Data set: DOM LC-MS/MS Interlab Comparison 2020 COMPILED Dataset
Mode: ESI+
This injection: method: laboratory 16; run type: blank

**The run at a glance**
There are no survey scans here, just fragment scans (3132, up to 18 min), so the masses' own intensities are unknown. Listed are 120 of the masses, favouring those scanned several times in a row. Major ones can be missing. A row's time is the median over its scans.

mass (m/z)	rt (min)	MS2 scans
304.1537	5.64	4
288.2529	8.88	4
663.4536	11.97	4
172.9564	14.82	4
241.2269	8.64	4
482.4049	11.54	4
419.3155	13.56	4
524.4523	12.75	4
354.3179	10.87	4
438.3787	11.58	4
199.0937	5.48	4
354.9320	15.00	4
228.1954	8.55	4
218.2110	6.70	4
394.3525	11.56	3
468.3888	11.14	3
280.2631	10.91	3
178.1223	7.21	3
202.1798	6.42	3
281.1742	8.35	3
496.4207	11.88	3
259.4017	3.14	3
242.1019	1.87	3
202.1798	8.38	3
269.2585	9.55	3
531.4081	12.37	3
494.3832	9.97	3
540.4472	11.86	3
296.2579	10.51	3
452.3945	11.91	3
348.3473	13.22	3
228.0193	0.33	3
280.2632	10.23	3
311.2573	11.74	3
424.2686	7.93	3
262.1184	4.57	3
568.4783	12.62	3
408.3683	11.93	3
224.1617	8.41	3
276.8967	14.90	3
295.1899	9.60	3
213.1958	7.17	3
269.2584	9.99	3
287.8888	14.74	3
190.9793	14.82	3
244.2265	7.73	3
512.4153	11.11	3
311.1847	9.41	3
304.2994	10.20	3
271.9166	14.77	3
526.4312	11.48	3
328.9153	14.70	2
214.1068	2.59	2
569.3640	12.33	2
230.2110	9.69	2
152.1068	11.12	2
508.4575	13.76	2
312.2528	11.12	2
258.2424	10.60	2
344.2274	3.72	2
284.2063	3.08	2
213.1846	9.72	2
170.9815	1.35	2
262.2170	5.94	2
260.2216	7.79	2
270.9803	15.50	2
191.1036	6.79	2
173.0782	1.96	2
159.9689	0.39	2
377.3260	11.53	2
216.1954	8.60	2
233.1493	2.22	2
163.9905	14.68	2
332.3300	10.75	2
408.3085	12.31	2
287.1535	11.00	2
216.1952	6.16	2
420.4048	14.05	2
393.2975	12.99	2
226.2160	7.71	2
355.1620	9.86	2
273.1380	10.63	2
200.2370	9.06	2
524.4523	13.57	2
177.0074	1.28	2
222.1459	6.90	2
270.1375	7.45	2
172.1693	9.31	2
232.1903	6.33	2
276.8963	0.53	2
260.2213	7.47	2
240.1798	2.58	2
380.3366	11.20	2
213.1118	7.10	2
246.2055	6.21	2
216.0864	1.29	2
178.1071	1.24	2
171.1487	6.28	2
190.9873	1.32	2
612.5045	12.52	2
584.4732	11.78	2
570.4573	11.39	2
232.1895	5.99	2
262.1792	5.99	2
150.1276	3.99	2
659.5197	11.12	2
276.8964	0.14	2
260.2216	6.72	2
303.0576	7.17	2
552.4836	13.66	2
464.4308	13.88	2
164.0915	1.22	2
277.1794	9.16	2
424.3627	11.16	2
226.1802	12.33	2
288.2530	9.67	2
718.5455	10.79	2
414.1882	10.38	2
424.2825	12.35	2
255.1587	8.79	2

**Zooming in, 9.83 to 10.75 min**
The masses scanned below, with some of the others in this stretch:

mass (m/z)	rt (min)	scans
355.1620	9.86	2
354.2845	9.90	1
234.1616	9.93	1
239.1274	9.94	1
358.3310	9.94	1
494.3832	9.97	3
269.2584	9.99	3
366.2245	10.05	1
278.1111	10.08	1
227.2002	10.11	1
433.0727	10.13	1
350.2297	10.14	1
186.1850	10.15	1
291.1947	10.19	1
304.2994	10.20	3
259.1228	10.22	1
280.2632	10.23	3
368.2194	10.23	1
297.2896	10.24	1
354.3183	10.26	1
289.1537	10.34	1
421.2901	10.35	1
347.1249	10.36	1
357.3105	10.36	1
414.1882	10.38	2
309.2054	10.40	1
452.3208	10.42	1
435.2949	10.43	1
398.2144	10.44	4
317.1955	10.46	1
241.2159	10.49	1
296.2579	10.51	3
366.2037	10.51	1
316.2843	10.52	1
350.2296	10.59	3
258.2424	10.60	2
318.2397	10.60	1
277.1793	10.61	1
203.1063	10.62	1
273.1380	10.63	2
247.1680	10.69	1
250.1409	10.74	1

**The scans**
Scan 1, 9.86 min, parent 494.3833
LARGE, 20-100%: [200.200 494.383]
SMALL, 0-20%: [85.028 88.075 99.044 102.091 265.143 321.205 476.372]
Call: Ion C29H52NO5+, likely [M+H]+ of C29H51NO5; structure open.
Peak formulas, by exact mass: 85.028 C4H5O2+ | 88.075 C4H10NO+ | 99.044 C5H7O2+ | 102.091 C5H12NO+ | 200.200 C12H26NO+ | 265.143 C15H21O4+ | 321.205 C19H29O4+ | 476.372 C29H50NO4+ (H2O lost) | 494.383 C29H52NO5+ precursor

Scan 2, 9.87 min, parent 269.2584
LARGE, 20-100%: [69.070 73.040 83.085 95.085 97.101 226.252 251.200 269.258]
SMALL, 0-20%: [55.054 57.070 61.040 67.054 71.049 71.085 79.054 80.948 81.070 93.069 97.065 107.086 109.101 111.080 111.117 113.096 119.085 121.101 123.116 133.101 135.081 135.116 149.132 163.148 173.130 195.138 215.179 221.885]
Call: Tentative composition C16H33N2O+.
Peak formulas, by exact mass: 55.054 C4H7+ | 57.070 C4H9+ | 67.054 C5H7+ | 69.070 C5H9+ | 71.049 C4H7O+ | 71.085 C5H11+ | 73.040 C2H5N2O+ | 79.054 C6H7+ | 81.070 C6H9+ | 83.085 C6H11+ | 93.069 C7H9+ | 95.085 C7H11+ | 97.065 C6H9O+ | 97.101 C7H13+ | 107.086 C8H11+ | 109.101 C8H13+ | 111.080 C7H11O+ | 111.117 C8H15+ | 113.096 C7H13O+ | 119.085 C9H11+ | 121.101 C9H13+ | 123.116 C9H15+ | 133.101 C10H13+ | 135.081 C9H11O+ | 135.116 C10H15+ | 226.252 C15H32N+ (HNCO lost) | 269.258 C16H33N2O+ precursor

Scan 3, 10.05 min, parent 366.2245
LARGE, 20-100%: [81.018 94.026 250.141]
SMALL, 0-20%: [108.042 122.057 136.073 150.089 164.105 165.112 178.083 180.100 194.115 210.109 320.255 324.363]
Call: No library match. Ranked ion formulas (unconfirmed): C18H33NNaO5+, score 0.09.

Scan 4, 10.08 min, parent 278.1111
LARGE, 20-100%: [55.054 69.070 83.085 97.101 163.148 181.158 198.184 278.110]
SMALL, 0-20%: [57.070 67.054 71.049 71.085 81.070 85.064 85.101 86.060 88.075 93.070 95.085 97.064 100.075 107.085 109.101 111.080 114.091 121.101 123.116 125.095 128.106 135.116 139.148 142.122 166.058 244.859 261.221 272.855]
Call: Tentative composition C12H25BrNO+.
Structure candidates for C12H24BrNO [M+H]+, most likely first: 12-bromododecanamide, NC(=O)CCCCCCCCCCCBr 37% | not listed 63%
Peak formulas, by exact mass: 55.054 C4H7+ | 57.070 C4H9+ | 67.054 C5H7+ | 69.070 C5H9+ | 71.049 C4H7O+ | 71.085 C5H11+ | 81.070 C6H9+ | 83.085 C6H11+ | 85.064 C5H9O+ | 85.101 C6H13+ | 86.060 C4H8NO+ | 88.075 C4H10NO+ | 93.070 C7H9+ | 95.085 C7H11+ | 97.064 C6H9O+ | 97.101 C7H13+ | 100.075 C5H10NO+ | 107.085 C8H11+ | 109.101 C8H13+ | 111.080 C7H11O+ | 114.091 C6H12NO+ | 121.101 C9H13+ | 123.116 C9H15+ | 125.095 C8H13O+ | 128.106 C7H14NO+ | 135.116 C10H15+ | 139.148 C10H19+ | 142.122 C8H16NO+ | 198.184 C12H24NO+ (HBr lost) | 278.110 C12H25BrNO+ precursor

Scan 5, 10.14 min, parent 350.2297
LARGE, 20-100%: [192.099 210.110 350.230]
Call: Ion C18H33NNaO4+, likely [M+Na]+ of C18H33NO4; structure open.
Peak formulas, by exact mass: 192.099 C9H15NNaO2+ | 210.110 C9H17NNaO3+ | 350.230 C18H33NNaO4+ precursor

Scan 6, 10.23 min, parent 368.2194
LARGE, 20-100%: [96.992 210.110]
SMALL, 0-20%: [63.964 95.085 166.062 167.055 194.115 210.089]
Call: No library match. Ranked ion formulas (unconfirmed): C16H35NO6P+, score 0.16.

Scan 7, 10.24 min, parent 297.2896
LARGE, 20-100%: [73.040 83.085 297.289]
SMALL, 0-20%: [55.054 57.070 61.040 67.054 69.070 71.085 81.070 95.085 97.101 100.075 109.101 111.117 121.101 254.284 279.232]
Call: Tentatively [(Z)-heptadec-8-enyl]urea, CCCCCCCCC=CCCCCCCCNC(N)=O or a related isomer (C18H36N2O, [M+H]+).
Peak formulas, by exact mass: 55.054 C4H7+ | 57.070 C4H9+ | 67.054 C5H7+ | 69.070 C5H9+ | 71.085 C5H11+ | 73.040 C2H5N2O+ | 81.070 C6H9+ | 83.085 C6H11+ | 95.085 C7H11+ | 97.101 C7H13+ | 100.075 C5H10NO+ | 109.101 C8H13+ | 111.117 C8H15+ | 121.101 C9H13+ | 254.284 C17H36N+ (HNCO lost) | 297.289 C18H37N2O+ precursor

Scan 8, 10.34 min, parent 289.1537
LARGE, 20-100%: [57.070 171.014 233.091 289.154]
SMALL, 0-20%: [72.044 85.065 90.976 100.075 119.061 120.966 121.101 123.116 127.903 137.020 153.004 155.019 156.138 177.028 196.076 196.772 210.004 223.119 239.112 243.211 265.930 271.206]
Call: Ion C12H27NaO4P+, likely [M+Na]+ of C12H27O4P; structure open.

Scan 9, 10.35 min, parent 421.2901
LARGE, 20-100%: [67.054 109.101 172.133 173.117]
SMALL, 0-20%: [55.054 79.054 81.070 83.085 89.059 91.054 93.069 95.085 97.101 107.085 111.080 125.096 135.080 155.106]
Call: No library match. Ranked ion formulas (unconfirmed): C20H41N2O7+, score 0.52. If C20H41N2O7+: assigned product ions: 173.117 C9H17O3+, 172.133 C9H18NO2+, 155.106 C9H15O2+, 135.080 C9H11O+, 125.096 C8H13O+, 111.080 C7H11O+, 109.101 C8H13+, 107.085 C8H11+, 97.101 C7H13+, 95.085 C7H11+, 93.069 C7H9+, 91.054 C7H7+, 89.059 C4H9O2+, 83.085 C6H11+, 81.070 C6H9+, 79.054 C6H7+, 67.054 C5H7+, 55.054 C4H7+.

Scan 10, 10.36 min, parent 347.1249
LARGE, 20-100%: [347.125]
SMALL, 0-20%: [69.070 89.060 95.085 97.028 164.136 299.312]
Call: Ion C20H20NaO4+, likely [M+Na]+ of C20H20O4; structure open. Another ion of the same compound would help confirm this.
Peak formulas, by exact mass: 69.070 C5H9+ | 95.085 C7H11+ | 97.028 C5H5O2+ | 347.125 C20H20NaO4+ precursor

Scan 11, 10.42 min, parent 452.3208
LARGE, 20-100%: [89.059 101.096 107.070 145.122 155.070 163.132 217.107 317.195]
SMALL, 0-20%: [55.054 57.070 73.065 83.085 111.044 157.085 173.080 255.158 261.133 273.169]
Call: Likely Bis[2-(2-butoxyethoxy)ethyl] hexandioate, CCCCOCCOCCOC(=O)CCCCC(=O)OCCOCCOCCCC (C22H42O8, [M+NH4]+).
Structure candidates for C22H42O8 [M+NH4]+, most likely first: Bis[2-(2-butoxyethoxy)ethyl] hexandioate, CCCCOCCOCCOC(=O)CCCCC(=O)OCCOCCOCCCC 71% | bis[2-(2-butoxyethoxy)ethyl] 2-propylpropanedioate, CCCCOCCOCCOC(=O)C(CCC)C(=O)OCCOCCOCCCC 3% | not listed 26%
Peak formulas, by exact mass: 55.054 C4H7+ | 57.070 C4H9+ (*CCCC) | 73.065 C4H9O+ (*OCCCC) | 83.085 C6H11+ | 89.059 C4H9O2+ | 101.096 C6H13O+ (*CCOCCCC) | 107.070 C4H11O3+ | 111.044 C6H7O2+ | 145.122 C8H17O2+ (*CCOCCOCCCC) | 155.070 C8H11O3+ | 157.085 C8H13O3+ | 163.132 C8H19O3+ (*OCCOCCOCCCC) | 173.080 C8H13O4+ | 217.107 C10H17O5+

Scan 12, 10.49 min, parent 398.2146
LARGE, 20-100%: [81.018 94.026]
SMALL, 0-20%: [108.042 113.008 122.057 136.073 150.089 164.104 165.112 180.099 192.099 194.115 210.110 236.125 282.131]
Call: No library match. Ranked ion formulas (unconfirmed): C18H33NNaO7+, score 0.11.

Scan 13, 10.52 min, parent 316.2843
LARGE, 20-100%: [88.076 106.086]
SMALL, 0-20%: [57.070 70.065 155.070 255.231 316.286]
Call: Likely N,N-bis(2-hydroxyethyl)tetradecanamide, CCCCCCCCCCCCCC(=O)N(CCO)CCO or a close isomer (C18H37NO3, [M+H]+). Class: Fatty Acyls.
Peak formulas, by exact mass: 57.070 C4H9+ | 70.065 C4H8N+ | 88.076 C4H10NO+ | 106.086 C4H12NO2+ | 255.231 C16H31O2+ (C2H7NO lost) | 316.286 C18H38NO3+ precursor

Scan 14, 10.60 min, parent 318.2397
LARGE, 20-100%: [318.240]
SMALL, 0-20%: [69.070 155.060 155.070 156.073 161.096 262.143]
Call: Composition C18H33NNaO2+; not identified further. Another ion of the same compound would help confirm this.

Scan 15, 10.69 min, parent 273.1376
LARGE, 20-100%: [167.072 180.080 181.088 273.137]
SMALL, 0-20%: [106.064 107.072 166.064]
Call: Tentative composition C19H17N2+.
Structure candidates for C19H16N2 [M+H]+, most likely first: N-methyl-N-phenylcarbazol-9-amine, CN(c1ccccc1)n1c2ccccc2c2ccccc21 44% | not listed 56%
Peak formulas, by exact mass: 106.064 C7H8N+ | 166.064 C12H8N+ | 167.072 C12H9N+• | 180.080 C13H10N+ (C6H7N lost) | 181.088 C13H11N+• | 273.137 C19H17N2+ precursor

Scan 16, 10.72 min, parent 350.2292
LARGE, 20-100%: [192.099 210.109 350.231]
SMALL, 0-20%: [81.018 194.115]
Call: Ion C18H33NNaO4+, likely [M+Na]+ of C18H33NO4; structure open.
Peak formulas, by exact mass: 192.099 C9H15NNaO2+ | 194.115 C9H17NNaO2+ | 210.109 C9H17NNaO3+ | 350.231 C18H33NNaO4+ precursor

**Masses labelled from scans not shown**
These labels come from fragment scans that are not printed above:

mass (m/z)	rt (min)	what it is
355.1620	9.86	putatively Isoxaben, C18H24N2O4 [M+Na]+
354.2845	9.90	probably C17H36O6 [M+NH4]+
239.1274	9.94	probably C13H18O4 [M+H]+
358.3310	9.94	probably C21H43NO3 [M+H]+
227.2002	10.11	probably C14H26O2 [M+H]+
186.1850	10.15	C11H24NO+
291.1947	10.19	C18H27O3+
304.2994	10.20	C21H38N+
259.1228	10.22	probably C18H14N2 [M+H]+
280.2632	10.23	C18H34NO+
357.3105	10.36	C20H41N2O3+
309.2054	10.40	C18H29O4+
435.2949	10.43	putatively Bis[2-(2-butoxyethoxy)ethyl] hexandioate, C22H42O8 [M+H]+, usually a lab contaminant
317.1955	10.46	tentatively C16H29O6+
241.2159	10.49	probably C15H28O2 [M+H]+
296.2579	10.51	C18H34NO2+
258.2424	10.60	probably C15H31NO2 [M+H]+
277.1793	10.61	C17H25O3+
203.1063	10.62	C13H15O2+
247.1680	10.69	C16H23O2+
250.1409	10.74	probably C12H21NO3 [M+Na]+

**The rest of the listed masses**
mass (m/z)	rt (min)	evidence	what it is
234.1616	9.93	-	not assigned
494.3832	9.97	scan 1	probably C29H51NO5 [M+H]+
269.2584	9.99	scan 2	tentatively C16H33N2O+
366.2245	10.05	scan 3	not assigned
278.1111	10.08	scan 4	tentatively C12H25BrNO+
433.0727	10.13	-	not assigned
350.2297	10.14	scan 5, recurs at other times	probably C18H33NO4 [M+Na]+ (perhaps background, or a peak's tail)
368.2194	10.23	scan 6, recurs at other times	not assigned (perhaps background, or a peak's tail)
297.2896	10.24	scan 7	tentatively [(Z)-heptadec-8-enyl]urea or an isomer, C18H36N2O [M+H]+
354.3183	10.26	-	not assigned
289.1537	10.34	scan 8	probably C12H27O4P [M+Na]+
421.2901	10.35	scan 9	not assigned
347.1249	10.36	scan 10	probably C20H20O4 [M+Na]+
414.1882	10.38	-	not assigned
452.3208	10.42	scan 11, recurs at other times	likely Bis[2-(2-butoxyethoxy)ethyl] hexandioate, C22H42O8 [M+NH4]+, usually a lab contaminant (perhaps background, or a peak's tail)
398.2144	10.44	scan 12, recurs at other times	not assigned (perhaps background, or a peak's tail)
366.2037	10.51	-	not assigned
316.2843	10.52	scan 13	likely N,N-bis(2-hydroxyethyl)tetradecanamide or an isomer, C18H37NO3 [M+H]+, usually a lab contaminant
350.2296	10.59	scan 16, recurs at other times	probably C18H33NO4 [M+Na]+ (perhaps background, or a peak's tail)
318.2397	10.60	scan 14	probably C18H33NNaO2+
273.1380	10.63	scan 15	tentatively C19H17N2+